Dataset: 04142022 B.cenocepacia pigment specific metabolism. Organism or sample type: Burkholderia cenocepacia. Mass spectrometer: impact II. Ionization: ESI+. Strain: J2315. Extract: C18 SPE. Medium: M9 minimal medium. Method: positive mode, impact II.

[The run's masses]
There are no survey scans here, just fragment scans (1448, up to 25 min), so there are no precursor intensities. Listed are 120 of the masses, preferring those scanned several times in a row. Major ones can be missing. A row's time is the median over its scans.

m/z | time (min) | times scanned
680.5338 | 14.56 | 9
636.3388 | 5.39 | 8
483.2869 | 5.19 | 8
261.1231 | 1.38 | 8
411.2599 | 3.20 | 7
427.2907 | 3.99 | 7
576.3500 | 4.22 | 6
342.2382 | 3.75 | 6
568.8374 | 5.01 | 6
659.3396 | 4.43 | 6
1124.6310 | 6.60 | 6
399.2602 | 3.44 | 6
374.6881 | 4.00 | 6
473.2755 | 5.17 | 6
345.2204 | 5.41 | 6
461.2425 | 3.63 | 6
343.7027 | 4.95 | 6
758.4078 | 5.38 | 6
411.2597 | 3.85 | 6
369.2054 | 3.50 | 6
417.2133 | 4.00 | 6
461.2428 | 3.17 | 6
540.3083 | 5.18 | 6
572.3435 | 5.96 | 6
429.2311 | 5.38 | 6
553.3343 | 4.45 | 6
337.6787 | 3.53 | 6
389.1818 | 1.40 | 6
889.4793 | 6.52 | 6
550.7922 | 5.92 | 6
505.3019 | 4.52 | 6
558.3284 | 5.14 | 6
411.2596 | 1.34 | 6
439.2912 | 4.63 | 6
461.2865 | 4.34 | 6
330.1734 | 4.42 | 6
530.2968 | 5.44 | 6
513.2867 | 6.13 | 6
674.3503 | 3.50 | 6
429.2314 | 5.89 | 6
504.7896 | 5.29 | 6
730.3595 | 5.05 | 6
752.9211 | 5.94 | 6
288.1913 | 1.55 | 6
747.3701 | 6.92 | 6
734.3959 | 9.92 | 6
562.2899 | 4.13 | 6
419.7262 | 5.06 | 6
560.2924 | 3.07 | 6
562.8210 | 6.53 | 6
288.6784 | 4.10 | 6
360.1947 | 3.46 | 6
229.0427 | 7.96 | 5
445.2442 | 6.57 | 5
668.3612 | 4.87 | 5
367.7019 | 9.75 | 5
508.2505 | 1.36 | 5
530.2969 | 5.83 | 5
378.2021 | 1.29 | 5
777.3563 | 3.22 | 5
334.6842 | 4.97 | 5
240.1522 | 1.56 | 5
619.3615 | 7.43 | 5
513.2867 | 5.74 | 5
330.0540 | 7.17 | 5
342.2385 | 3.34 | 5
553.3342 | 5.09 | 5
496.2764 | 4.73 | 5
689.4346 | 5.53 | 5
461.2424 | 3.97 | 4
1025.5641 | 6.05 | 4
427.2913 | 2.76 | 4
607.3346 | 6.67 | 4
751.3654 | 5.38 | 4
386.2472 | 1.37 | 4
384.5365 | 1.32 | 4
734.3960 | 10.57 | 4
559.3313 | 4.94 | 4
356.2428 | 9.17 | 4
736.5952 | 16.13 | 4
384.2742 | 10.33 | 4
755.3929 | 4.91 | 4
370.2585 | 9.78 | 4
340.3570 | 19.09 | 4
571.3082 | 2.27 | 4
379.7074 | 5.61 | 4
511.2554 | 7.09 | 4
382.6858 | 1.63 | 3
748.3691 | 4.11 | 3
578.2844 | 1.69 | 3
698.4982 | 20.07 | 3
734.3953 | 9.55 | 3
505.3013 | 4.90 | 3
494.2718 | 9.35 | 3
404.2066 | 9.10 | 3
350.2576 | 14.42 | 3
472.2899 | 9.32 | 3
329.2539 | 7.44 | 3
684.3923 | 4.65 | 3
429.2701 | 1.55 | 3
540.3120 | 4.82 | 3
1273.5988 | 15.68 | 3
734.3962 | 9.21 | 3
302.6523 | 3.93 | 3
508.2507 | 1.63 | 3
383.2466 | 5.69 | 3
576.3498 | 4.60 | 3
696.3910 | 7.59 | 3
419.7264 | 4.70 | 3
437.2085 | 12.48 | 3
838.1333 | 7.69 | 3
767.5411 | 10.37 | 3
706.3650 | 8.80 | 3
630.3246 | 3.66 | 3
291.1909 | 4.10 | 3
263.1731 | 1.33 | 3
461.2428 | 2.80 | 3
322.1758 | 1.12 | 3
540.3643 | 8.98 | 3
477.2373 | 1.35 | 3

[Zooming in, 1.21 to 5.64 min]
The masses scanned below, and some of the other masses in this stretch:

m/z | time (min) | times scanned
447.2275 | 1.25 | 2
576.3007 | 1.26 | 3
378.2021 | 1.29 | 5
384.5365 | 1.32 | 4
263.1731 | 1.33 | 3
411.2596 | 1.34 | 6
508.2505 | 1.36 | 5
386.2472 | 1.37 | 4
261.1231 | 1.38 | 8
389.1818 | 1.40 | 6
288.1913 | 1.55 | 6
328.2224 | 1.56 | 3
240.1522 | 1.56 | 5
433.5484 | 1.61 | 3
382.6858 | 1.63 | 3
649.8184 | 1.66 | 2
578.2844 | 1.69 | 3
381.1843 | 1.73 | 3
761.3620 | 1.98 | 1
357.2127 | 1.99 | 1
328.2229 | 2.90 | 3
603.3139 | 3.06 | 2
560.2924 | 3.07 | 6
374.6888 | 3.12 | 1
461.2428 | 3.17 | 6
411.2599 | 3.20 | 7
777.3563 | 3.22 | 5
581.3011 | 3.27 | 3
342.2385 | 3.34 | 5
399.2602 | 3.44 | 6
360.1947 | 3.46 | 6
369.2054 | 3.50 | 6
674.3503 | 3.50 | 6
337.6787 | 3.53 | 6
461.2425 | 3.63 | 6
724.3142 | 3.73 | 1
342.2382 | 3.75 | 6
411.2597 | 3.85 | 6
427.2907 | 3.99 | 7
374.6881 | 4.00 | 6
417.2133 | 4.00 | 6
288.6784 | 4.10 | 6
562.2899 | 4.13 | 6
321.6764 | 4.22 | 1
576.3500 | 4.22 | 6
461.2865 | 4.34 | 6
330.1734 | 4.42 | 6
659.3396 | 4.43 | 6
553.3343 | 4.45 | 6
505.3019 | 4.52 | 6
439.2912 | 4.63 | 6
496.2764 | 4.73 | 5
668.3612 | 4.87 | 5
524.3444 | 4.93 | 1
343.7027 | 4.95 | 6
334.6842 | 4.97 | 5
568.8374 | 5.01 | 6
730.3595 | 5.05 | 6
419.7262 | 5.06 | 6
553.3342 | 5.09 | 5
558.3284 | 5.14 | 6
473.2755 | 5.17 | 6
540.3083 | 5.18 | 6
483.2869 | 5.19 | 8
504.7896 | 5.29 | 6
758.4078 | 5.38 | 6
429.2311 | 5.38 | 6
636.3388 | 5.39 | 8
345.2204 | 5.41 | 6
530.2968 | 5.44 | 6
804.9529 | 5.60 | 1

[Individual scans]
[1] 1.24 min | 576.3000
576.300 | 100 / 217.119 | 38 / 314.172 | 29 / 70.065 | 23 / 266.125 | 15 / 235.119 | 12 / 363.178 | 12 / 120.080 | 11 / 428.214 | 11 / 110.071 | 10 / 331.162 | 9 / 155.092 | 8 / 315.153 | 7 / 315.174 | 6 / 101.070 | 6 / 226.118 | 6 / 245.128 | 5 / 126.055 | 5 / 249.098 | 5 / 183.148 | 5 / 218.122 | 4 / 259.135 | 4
Best ion formula, uncertain: C23H42N7O10+. The call may need more than this one scan.
Assigned peaks:
- 576.300 precursor
- 314.172 C15H20N7O+
- 266.125 C11H16N5O3+
- 249.098 C11H13N4O3+
- 245.128 C14H17N2O2+
- 235.119 C11H15N4O2+
- 226.118 C10H16N3O3+
- 183.148 C10H19N2O+
- 155.092 C6H11N4O+
- 126.055 C6H8NO2+
- 120.080 C8H10N+
- 110.071 C5H8N3+
- 101.070 C4H9N2O+
- 70.065 C4H8N+

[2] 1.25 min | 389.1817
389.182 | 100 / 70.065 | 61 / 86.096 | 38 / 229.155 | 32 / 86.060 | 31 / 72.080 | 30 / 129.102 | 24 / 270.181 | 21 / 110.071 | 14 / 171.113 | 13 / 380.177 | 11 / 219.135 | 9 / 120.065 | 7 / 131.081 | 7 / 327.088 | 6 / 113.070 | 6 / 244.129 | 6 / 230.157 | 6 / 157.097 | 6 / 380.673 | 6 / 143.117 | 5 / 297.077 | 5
Fragments with one fitting formula: 157.097 C7H13N2O2+, 131.081 C5H11N2O2+, 120.065 C4H10NO3+, 113.070 C5H9N2O+, 110.071 C5H8N3+, 86.096 C5H12N+, 86.060 C4H8NO+, 72.080 C4H10N+, 70.065 C4H8N+. Candidate ion formulas, none certain: C19H25N4O5+, score 0.32.

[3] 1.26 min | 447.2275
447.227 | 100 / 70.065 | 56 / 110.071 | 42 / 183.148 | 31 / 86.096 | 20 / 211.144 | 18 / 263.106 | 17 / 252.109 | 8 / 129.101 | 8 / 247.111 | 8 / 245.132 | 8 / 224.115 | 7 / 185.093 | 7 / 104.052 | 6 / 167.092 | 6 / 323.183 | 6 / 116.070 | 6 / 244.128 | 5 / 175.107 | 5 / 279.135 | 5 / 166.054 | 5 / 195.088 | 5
Best ion formula, uncertain: C19H35N4O6S+.
Assigned peaks:
- 447.227 precursor
- 279.135 C11H23N2O4S+
- 263.106 C10H19N2O4S+
- 252.109 C12H16N2O4+•
- 247.111 C10H19N2O3S+
- 244.128 C10H18N3O4+
- 224.115 C11H16N2O3+•
- 211.144 C11H19N2O2+
- 195.088 C8H11N4O2+
- 183.148 C10H19N2O+
- 175.107 C7H15N2O3+
- 129.101 C6H13N2O+
- 116.070 C5H10NO2+
- 110.071 C5H8N3+
- 104.052 C4H10NS+
- 86.096 C5H12N+
- 70.065 C4H8N+

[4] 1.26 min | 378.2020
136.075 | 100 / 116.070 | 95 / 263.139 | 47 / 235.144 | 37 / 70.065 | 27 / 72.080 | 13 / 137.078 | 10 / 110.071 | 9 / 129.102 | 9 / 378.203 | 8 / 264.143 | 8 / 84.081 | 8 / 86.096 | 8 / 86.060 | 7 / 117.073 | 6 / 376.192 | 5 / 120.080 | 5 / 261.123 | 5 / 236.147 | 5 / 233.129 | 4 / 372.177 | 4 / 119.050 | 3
C19H28N3O5+; most likely C19H27N3O5 as [M+H]+. No structure assigned. Likely class: Carboxylic acids and derivatives.
Possible structures for C19H27N3O5 [M+H]+ (probability):
- Val-Tyr-Pro, CC(C)C(N)C(=O)NC(Cc1ccc(O)cc1)C(=O)N1CCCC1C(=O)O: 27%
- Tyr-Val-Pro, CC(C)C(NC(=O)C(N)Cc1ccc(O)cc1)C(=O)N1CCCC1C(=O)O: 20%
- not listed: 53%
Assigned peaks:
- 378.203 precursor
- 263.139 C14H19N2O3+
- 261.123 C14H17N2O3+
- 235.144 C13H19N2O2+
- 136.075 C8H10NO+
- 129.102 C6H13N2O+
- 120.080 C8H10N+
- 116.070 C5H10NO2+
- 110.071 C5H8N3+
- 86.096 C5H12N+
- 86.060 C4H8NO+
- 84.081 C5H10N+
- 72.080 C4H10N+
- 70.065 C4H8N+

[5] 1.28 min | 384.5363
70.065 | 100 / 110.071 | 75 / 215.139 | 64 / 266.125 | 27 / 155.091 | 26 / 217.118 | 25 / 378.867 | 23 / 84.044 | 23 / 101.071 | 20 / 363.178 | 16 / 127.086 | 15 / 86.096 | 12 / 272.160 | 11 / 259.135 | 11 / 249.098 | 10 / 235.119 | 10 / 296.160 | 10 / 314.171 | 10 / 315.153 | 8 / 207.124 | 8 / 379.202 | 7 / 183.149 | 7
Fragments with one fitting formula: 127.086 C6H11N2O+, 110.071 C5H8N3+, 101.071 C4H9N2O+, 86.096 C5H12N+, 84.044 C4H6NO+, 70.065 C4H8N+.

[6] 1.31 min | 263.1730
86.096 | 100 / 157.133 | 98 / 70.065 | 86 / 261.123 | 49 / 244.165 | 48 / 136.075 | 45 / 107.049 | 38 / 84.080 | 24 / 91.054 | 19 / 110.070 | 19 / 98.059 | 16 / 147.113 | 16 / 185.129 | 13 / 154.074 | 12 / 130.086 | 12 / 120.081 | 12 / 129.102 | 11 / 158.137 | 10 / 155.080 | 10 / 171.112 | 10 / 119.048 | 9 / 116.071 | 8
Fragments with one fitting formula: 157.133 C8H17N2O+, 147.113 C6H15N2O2+, 129.102 C6H13N2O+, 116.071 C5H10NO2+, 91.054 C7H7+, 86.096 C5H12N+, 84.080 C5H10N+, 70.065 C4H8N+.

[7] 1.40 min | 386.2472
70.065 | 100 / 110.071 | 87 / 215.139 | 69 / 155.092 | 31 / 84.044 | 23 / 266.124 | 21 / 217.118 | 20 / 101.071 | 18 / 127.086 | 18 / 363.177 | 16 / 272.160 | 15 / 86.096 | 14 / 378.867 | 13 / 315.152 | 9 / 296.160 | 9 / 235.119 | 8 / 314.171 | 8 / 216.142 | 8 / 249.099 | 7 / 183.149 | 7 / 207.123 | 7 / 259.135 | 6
C18H33N4O5+; most likely C18H32N4O5 as [M+H]+. No structure assigned. The selected precursor is its M+1 isotope peak.

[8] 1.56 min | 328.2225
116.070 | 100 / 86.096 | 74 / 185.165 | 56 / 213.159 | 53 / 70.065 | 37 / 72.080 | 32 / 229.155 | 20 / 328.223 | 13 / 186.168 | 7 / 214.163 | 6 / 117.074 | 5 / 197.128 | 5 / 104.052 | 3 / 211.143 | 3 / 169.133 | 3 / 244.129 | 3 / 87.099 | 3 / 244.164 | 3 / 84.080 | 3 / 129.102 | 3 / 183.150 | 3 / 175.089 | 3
C16H30N3O4+; most likely C16H29N3O4 as [M+H]+. No structure assigned.
Possible structures for C16H29N3O4 [M+H]+ (probability):
- Ile-Val-Pro, CCC(C)C(N)C(=O)NC(C(=O)N1CCCC1C(=O)O)C(C)C: 10%
- Val-Ile-Pro, CCC(C)C(NC(=O)C(N)C(C)C)C(=O)N1CCCC1C(=O)O: 8%
- Leu-Val-Pro, CC(C)CC(N)C(=O)NC(C(=O)N1CCCC1C(=O)O)C(C)C: 6%
- Val-Leu-Pro, CC(C)CC(NC(=O)C(N)C(C)C)C(=O)N1CCCC1C(=O)O: 4%
- not listed: 72%
Assigned peaks:
- 328.223 precursor
- 229.155 C11H21N2O3+
- 213.159 C11H21N2O2+
- 197.128 C10H17N2O2+
- 185.165 C10H21N2O+
- 116.070 C5H10NO2+
- 86.096 C5H12N+
- 72.080 C4H10N+
- 70.065 C4H8N+

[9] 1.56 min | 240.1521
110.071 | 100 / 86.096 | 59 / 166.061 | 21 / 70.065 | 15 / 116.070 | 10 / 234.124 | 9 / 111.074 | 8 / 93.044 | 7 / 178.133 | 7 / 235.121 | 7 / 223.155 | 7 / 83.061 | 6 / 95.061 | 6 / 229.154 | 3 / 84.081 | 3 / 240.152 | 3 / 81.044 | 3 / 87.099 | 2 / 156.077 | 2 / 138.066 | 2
Fragments with one fitting formula: 110.071 C5H8N3+, 95.061 C5H7N2+, 93.044 C5H5N2+, 86.096 C5H12N+, 83.061 C4H7N2+, 70.065 C4H8N+. Candidate ion formulas, none certain: C12H22N3S+, score 0.45.

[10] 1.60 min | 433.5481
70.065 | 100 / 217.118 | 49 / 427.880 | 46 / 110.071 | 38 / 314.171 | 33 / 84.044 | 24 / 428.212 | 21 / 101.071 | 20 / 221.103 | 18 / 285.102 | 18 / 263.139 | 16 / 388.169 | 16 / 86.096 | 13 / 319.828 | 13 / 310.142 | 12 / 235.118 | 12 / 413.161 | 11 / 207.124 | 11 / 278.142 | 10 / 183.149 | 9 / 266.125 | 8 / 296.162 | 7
Fragments with one fitting formula: 110.071 C5H8N3+, 101.071 C4H9N2O+, 86.096 C5H12N+, 84.044 C4H6NO+, 70.065 C4H8N+.

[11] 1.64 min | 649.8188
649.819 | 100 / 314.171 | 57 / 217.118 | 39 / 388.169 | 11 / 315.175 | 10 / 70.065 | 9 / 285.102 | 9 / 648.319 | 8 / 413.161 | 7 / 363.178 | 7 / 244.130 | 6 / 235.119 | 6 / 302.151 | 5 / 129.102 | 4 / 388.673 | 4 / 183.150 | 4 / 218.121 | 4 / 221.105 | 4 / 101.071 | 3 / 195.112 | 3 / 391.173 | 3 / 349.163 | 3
Fragments with one fitting formula: 129.102 C6H13N2O+, 101.071 C4H9N2O+, 70.065 C4H8N+.

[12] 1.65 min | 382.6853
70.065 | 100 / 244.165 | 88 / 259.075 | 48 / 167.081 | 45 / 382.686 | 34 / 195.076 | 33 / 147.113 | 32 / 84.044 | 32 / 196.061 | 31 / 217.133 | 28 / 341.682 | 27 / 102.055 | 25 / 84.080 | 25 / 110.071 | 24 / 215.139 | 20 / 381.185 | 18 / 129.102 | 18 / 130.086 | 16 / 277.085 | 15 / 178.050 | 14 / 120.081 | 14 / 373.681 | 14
Fragments with one fitting formula: 130.086 C6H12NO2+, 129.102 C6H13N2O+, 120.081 C8H10N+, 102.055 C4H8NO2+, 84.080 C5H10N+, 84.044 C4H6NO+, 70.065 C4H8N+.

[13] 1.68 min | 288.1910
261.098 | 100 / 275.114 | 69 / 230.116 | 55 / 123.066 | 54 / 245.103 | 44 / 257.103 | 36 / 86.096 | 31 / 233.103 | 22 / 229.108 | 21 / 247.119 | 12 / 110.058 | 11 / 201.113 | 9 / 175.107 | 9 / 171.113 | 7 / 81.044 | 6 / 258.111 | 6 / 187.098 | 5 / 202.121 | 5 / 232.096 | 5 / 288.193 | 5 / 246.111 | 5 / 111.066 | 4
Best ion formula, uncertain: C13H26N3O4+. Some main peaks are unassigned, so the spectrum may be mixed.

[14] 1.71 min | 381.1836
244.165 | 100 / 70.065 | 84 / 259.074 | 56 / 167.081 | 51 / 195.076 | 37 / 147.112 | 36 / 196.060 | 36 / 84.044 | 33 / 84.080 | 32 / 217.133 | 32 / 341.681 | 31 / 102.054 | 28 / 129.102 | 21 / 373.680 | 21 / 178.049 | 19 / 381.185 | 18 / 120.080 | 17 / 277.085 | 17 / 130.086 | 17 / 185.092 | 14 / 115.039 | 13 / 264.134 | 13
Fragments with one fitting formula: 147.112 C6H15N2O2+, 130.086 C6H12NO2+, 129.102 C6H13N2O+, 120.080 C8H10N+, 115.039 C5H7O3+, 102.054 C4H8NO2+, 84.080 C5H10N+, 84.044 C4H6NO+, 70.065 C4H8N+. Candidate ion formulas, none certain: C19H29N2O4S+, score 0.34.

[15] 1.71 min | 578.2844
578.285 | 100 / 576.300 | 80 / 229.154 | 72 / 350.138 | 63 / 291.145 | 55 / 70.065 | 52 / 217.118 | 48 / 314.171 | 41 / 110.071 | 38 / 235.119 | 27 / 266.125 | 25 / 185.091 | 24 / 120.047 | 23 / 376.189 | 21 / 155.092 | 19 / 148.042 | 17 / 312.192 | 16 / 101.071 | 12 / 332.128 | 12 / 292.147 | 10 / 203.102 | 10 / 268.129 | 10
C24H44N5O9S+; most likely C24H43N5O9S as [M+H]+. No structure assigned. Likely class: Polypeptides.
Assigned peaks:
- 578.285 precursor
- 376.189 C16H30N3O5S+
- 350.138 C13H24N3O6S+
- 314.171 C14H24N3O5+
- 312.192 C15H26N3O4+
- 291.145 C14H19N4O3+
- 266.125 C11H16N5O3+
- 235.119 C11H15N4O2+
- 229.154 C11H21N2O3+
- 217.118 C9H17N2O4+
- 203.102 C8H15N2O4+
- 185.091 C8H13N2O3+
- 155.092 C6H11N4O+
- 148.042 C5H10NO2S+
- 120.047 C4H10NOS+
- 110.071 C5H8N3+
- 101.071 C4H9N2O+
- 70.065 C4H8N+

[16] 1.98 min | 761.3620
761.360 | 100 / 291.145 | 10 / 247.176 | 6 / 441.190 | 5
Best ion formula, uncertain: C29H54N8NaO14+. This ion alone may not settle the call.
Assigned peaks:
- 761.360 precursor
- 247.176 C10H23N4O3+

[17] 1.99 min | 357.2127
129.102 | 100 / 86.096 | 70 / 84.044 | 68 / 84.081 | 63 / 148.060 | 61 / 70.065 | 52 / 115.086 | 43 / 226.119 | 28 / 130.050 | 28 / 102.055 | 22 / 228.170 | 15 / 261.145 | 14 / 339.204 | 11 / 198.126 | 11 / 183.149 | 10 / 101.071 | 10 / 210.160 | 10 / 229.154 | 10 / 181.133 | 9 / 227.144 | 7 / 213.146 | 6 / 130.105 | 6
C16H29N4O5+; most likely C16H28N4O5 as [M+H]+. No structure assigned.
Assigned peaks:
- 261.145 C11H21N2O5+
- 229.154 C11H21N2O3+
- 228.170 C11H22N3O2+
- 226.119 C10H16N3O3+
- 210.160 C11H20N3O+
- 183.149 C10H19N2O+
- 181.133 C10H17N2O+
- 148.060 C5H10NO4+
- 130.050 C5H8NO3+
- 129.102 C6H13N2O+
- 115.086 C5H11N2O+
- 102.055 C4H8NO2+
- 101.071 C4H9N2O+
- 86.096 C5H12N+
- 84.081 C5H10N+
- 84.044 C4H6NO+
- 70.065 C4H8N+

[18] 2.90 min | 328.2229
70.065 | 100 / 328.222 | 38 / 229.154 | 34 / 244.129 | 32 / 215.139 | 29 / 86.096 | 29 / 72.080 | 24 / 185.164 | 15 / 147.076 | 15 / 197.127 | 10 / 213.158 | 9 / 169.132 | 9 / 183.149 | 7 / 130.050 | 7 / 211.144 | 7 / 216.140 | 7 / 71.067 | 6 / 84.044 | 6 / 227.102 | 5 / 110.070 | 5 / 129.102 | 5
C16H30N3O4+; most likely C16H29N3O4 as [M+H]+. No structure assigned. Likely class: Carboxylic acids and derivatives.
Possible structures for C16H29N3O4 [M+H]+ (probability):
- Diprotin B, CC(C)CC(NC(=O)C1CCCN1C(=O)C(N)C(C)C)C(=O)O: 18%
- CCC(C)C(NC(=O)C1CCCN1C(=O)C(N)C(C)C)C(=O)O: 13%
- not listed: 69%
Assigned peaks:
- 328.222 precursor
- 244.129 C10H18N3O4+
- 229.154 C11H21N2O3+
- 227.102 C10H15N2O4+
- 215.139 C10H19N2O3+
- 213.158 C11H21N2O2+
- 211.144 C11H19N2O2+
- 197.127 C10H17N2O2+
- 185.164 C10H21N2O+
- 183.149 C10H19N2O+
- 169.132 C9H17N2O+
- 147.076 C5H11N2O3+
- 130.050 C5H8NO3+
- 129.102 C6H13N2O+
- 110.070 C5H8N3+
- 86.096 C5H12N+
- 84.044 C4H6NO+
- 72.080 C4H10N+
- 70.065 C4H8N+

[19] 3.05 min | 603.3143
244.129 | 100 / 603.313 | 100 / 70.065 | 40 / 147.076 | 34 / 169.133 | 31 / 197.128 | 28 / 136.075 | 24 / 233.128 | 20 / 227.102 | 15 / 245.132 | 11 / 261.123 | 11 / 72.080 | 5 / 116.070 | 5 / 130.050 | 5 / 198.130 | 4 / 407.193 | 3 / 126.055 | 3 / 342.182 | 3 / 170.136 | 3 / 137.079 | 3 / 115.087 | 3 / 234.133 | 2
Likely CC(C)C(N)C(=O)N1CCCC1C(=O)NC(Cc1ccc(O)cc1)C(=O)N1CCCC1C(=O)NC(CCC(N)=O)C(=O)O or a close isomer (C29H42N6O8, [M+H]+). Likely class: Polypeptides.
Assigned peaks:
- 603.313 precursor
- 261.123 C14H17N2O3+
- 244.129 C10H18N3O4+
- 233.128 C13H17N2O2+
- 227.102 C10H15N2O4+
- 197.128 C10H17N2O2+
- 169.133 C9H17N2O+
- 147.076 C5H11N2O3+
- 136.075 C8H10NO+
- 130.050 C5H8NO3+
- 116.070 C5H10NO2+
- 72.080 C4H10N+
- 70.065 C4H8N+

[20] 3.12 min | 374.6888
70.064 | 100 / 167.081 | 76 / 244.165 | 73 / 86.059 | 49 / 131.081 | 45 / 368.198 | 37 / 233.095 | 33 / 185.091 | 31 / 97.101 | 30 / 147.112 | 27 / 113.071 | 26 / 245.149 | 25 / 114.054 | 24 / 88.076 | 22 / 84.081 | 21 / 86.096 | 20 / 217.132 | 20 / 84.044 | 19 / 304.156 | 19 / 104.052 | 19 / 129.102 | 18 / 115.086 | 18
Fragments with one fitting formula: 147.112 C6H15N2O2+, 131.081 C5H11N2O2+, 115.086 C5H11N2O+, 114.054 C5H8NO2+, 113.071 C5H9N2O+, 97.101 C7H13+, 88.076 C4H10NO+, 86.096 C5H12N+, 86.059 C4H8NO+, 84.081 C5H10N+, 84.044 C4H6NO+, 70.064 C4H8N+.

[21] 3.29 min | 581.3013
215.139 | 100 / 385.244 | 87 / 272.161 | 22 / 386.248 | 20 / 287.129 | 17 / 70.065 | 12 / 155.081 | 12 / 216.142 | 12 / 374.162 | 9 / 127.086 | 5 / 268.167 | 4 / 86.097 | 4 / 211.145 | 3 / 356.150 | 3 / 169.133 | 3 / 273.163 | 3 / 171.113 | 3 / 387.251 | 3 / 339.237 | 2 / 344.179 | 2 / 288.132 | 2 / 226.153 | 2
Fragments with one fitting formula: 155.081 C7H11N2O2+, 70.065 C4H8N+.

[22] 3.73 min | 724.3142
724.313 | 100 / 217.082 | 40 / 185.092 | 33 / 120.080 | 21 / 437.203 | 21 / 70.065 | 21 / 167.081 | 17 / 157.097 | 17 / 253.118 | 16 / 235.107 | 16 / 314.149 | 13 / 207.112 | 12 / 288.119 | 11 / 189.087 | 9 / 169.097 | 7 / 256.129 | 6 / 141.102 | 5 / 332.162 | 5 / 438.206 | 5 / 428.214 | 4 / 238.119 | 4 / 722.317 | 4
C31H46N7O13+; most likely C31H45N7O13 as [M+H]+. No structure assigned.
Assigned peaks:
- 724.313 precursor
- 437.203 C20H29N4O7+
- 314.149 C17H20N3O3+
- 238.119 C11H16N3O3+
- 235.107 C12H15N2O3+
- 207.112 C11H15N2O2+
- 189.087 C7H13N2O4+
- 185.092 C8H13N2O3+
- 169.097 C8H13N2O2+
- 167.081 C8H11N2O2+
- 157.097 C7H13N2O2+
- 141.102 C7H13N2O+
- 120.080 C8H10N+
- 70.065 C4H8N+

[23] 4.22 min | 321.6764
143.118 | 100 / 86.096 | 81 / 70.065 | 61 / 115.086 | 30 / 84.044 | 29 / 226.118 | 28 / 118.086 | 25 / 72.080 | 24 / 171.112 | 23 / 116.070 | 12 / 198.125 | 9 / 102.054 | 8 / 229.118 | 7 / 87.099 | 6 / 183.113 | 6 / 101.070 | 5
Fragments with one fitting formula: 118.086 C5H12NO2+, 116.070 C5H10NO2+, 115.086 C5H11N2O+, 102.054 C4H8NO2+, 101.070 C4H9N2O+, 86.096 C5H12N+, 84.044 C4H6NO+, 72.080 C4H10N+, 70.065 C4H8N+.

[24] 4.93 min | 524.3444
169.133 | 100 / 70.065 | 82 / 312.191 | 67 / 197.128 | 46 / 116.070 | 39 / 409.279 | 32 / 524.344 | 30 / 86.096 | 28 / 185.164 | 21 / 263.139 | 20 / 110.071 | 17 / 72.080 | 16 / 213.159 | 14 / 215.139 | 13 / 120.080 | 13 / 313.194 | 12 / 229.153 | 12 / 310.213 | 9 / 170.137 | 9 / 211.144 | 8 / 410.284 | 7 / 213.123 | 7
[M+H]+ of C26H45N5O6; a weak lead is CC(C)CC(NC(=O)C(N)C(C)C)C(=O)N1CCCC1C(=O)NC(C(=O)N1CCCC1C(=O)O)C(C)C or something close to it. Likely class: Polypeptides.
Assigned peaks:
- 524.344 precursor
- 409.279 C21H37N4O4+
- 312.191 C15H26N3O4+
- 263.139 C14H19N2O3+
- 229.153 C11H21N2O3+
- 215.139 C10H19N2O3+
- 213.159 C11H21N2O2+
- 213.123 C10H17N2O3+
- 211.144 C11H19N2O2+
- 197.128 C10H17N2O2+
- 185.164 C10H21N2O+
- 169.133 C9H17N2O+
- 120.080 C8H10N+
- 116.070 C5H10NO2+
- 110.071 C5H8N3+
- 86.096 C5H12N+
- 72.080 C4H10N+
- 70.065 C4H8N+

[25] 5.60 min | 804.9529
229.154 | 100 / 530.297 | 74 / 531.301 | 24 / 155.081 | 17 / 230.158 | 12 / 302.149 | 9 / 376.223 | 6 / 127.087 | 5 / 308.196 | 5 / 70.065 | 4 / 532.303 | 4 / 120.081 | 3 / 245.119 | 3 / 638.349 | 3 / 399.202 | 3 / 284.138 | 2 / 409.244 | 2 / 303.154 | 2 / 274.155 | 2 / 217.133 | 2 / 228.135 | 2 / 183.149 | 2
Fragments with one fitting formula: 155.081 C7H11N2O2+, 127.087 C6H11N2O+.

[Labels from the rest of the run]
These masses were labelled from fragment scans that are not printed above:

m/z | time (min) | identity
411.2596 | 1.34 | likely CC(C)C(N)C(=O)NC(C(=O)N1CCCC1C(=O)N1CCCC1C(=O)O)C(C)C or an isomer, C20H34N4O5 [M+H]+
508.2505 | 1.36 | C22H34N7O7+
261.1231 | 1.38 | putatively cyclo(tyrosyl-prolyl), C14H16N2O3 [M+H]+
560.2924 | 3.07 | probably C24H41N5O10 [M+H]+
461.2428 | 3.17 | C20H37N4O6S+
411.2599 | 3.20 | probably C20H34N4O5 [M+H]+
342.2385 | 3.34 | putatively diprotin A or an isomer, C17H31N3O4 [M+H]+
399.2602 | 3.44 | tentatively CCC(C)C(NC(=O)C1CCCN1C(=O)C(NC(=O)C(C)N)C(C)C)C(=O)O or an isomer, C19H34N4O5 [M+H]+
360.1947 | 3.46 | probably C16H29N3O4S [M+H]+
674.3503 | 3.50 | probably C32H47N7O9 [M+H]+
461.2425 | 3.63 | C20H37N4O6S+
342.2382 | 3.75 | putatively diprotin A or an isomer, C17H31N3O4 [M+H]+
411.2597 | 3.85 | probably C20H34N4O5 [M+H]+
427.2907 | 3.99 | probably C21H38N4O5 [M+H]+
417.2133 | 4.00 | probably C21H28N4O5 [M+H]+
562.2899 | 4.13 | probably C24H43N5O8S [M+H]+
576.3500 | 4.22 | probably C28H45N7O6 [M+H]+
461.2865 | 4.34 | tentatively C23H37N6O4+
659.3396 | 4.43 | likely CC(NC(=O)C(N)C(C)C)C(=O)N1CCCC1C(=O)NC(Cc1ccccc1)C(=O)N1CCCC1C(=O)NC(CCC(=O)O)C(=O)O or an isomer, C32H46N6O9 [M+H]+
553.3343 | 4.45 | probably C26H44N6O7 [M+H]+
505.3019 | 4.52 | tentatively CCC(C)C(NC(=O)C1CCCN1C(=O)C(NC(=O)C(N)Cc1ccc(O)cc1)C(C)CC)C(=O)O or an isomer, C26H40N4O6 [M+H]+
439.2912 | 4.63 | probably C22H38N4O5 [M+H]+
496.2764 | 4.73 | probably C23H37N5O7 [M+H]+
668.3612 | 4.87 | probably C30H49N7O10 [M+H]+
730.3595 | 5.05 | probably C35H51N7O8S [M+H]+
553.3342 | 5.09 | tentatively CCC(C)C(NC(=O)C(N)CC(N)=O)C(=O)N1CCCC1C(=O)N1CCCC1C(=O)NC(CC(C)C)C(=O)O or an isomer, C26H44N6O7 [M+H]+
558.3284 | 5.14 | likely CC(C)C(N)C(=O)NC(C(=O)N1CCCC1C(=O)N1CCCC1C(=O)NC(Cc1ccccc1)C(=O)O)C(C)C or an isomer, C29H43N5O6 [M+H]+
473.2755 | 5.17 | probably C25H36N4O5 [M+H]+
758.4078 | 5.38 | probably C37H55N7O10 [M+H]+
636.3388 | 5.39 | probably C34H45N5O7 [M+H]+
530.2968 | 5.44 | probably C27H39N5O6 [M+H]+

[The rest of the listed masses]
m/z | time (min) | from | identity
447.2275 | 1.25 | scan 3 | tentatively C19H35N4O6S+
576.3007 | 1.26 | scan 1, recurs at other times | tentatively C23H42N7O10+ (perhaps background, or a peak's tail)
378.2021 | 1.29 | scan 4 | probably C19H27N3O5 [M+H]+
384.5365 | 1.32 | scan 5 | unlabelled
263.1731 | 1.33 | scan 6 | unlabelled
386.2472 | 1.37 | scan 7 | perhaps an isotope peak of C18H33N4O5+
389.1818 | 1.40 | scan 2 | unlabelled
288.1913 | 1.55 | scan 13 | tentatively C13H26N3O4+ (the spectrum may be mixed)
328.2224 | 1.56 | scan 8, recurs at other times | probably C16H29N3O4 [M+H]+ (perhaps background, or a peak's tail)
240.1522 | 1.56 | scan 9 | unlabelled
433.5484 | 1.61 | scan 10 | unlabelled
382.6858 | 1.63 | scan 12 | unlabelled
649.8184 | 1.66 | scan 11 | unlabelled
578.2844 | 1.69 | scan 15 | probably C24H43N5O9S [M+H]+
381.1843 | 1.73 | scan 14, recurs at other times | unlabelled (perhaps background, or a peak's tail)
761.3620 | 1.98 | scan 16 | tentatively C29H54N8NaO14+
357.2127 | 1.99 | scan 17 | probably C16H28N4O5 [M+H]+
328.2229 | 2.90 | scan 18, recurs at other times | probably C16H29N3O4 [M+H]+ (perhaps background, or a peak's tail)
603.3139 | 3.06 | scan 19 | likely CC(C)C(N)C(=O)N1CCCC1C(=O)NC(Cc1ccc(O)cc1)C(=O)N1CCCC1C(=O)NC(CCC(N)=O)C(=O)O or an isomer, C29H42N6O8 [M+H]+
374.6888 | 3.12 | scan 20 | unlabelled
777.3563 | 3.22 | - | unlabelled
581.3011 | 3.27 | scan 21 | unlabelled
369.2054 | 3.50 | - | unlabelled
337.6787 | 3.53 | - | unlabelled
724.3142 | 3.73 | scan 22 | probably C31H45N7O13 [M+H]+
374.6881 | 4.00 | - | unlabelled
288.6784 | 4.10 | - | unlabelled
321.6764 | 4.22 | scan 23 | unlabelled
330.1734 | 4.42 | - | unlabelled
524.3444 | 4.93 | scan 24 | tentatively CC(C)CC(NC(=O)C(N)C(C)C)C(=O)N1CCCC1C(=O)NC(C(=O)N1CCCC1C(=O)O)C(C)C or an isomer, C26H45N5O6 [M+H]+
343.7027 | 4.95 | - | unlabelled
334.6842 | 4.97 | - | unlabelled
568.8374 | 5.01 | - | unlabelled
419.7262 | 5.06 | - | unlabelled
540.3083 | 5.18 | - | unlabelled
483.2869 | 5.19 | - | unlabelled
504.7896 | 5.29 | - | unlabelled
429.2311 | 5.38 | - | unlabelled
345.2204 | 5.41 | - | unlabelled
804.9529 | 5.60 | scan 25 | unlabelled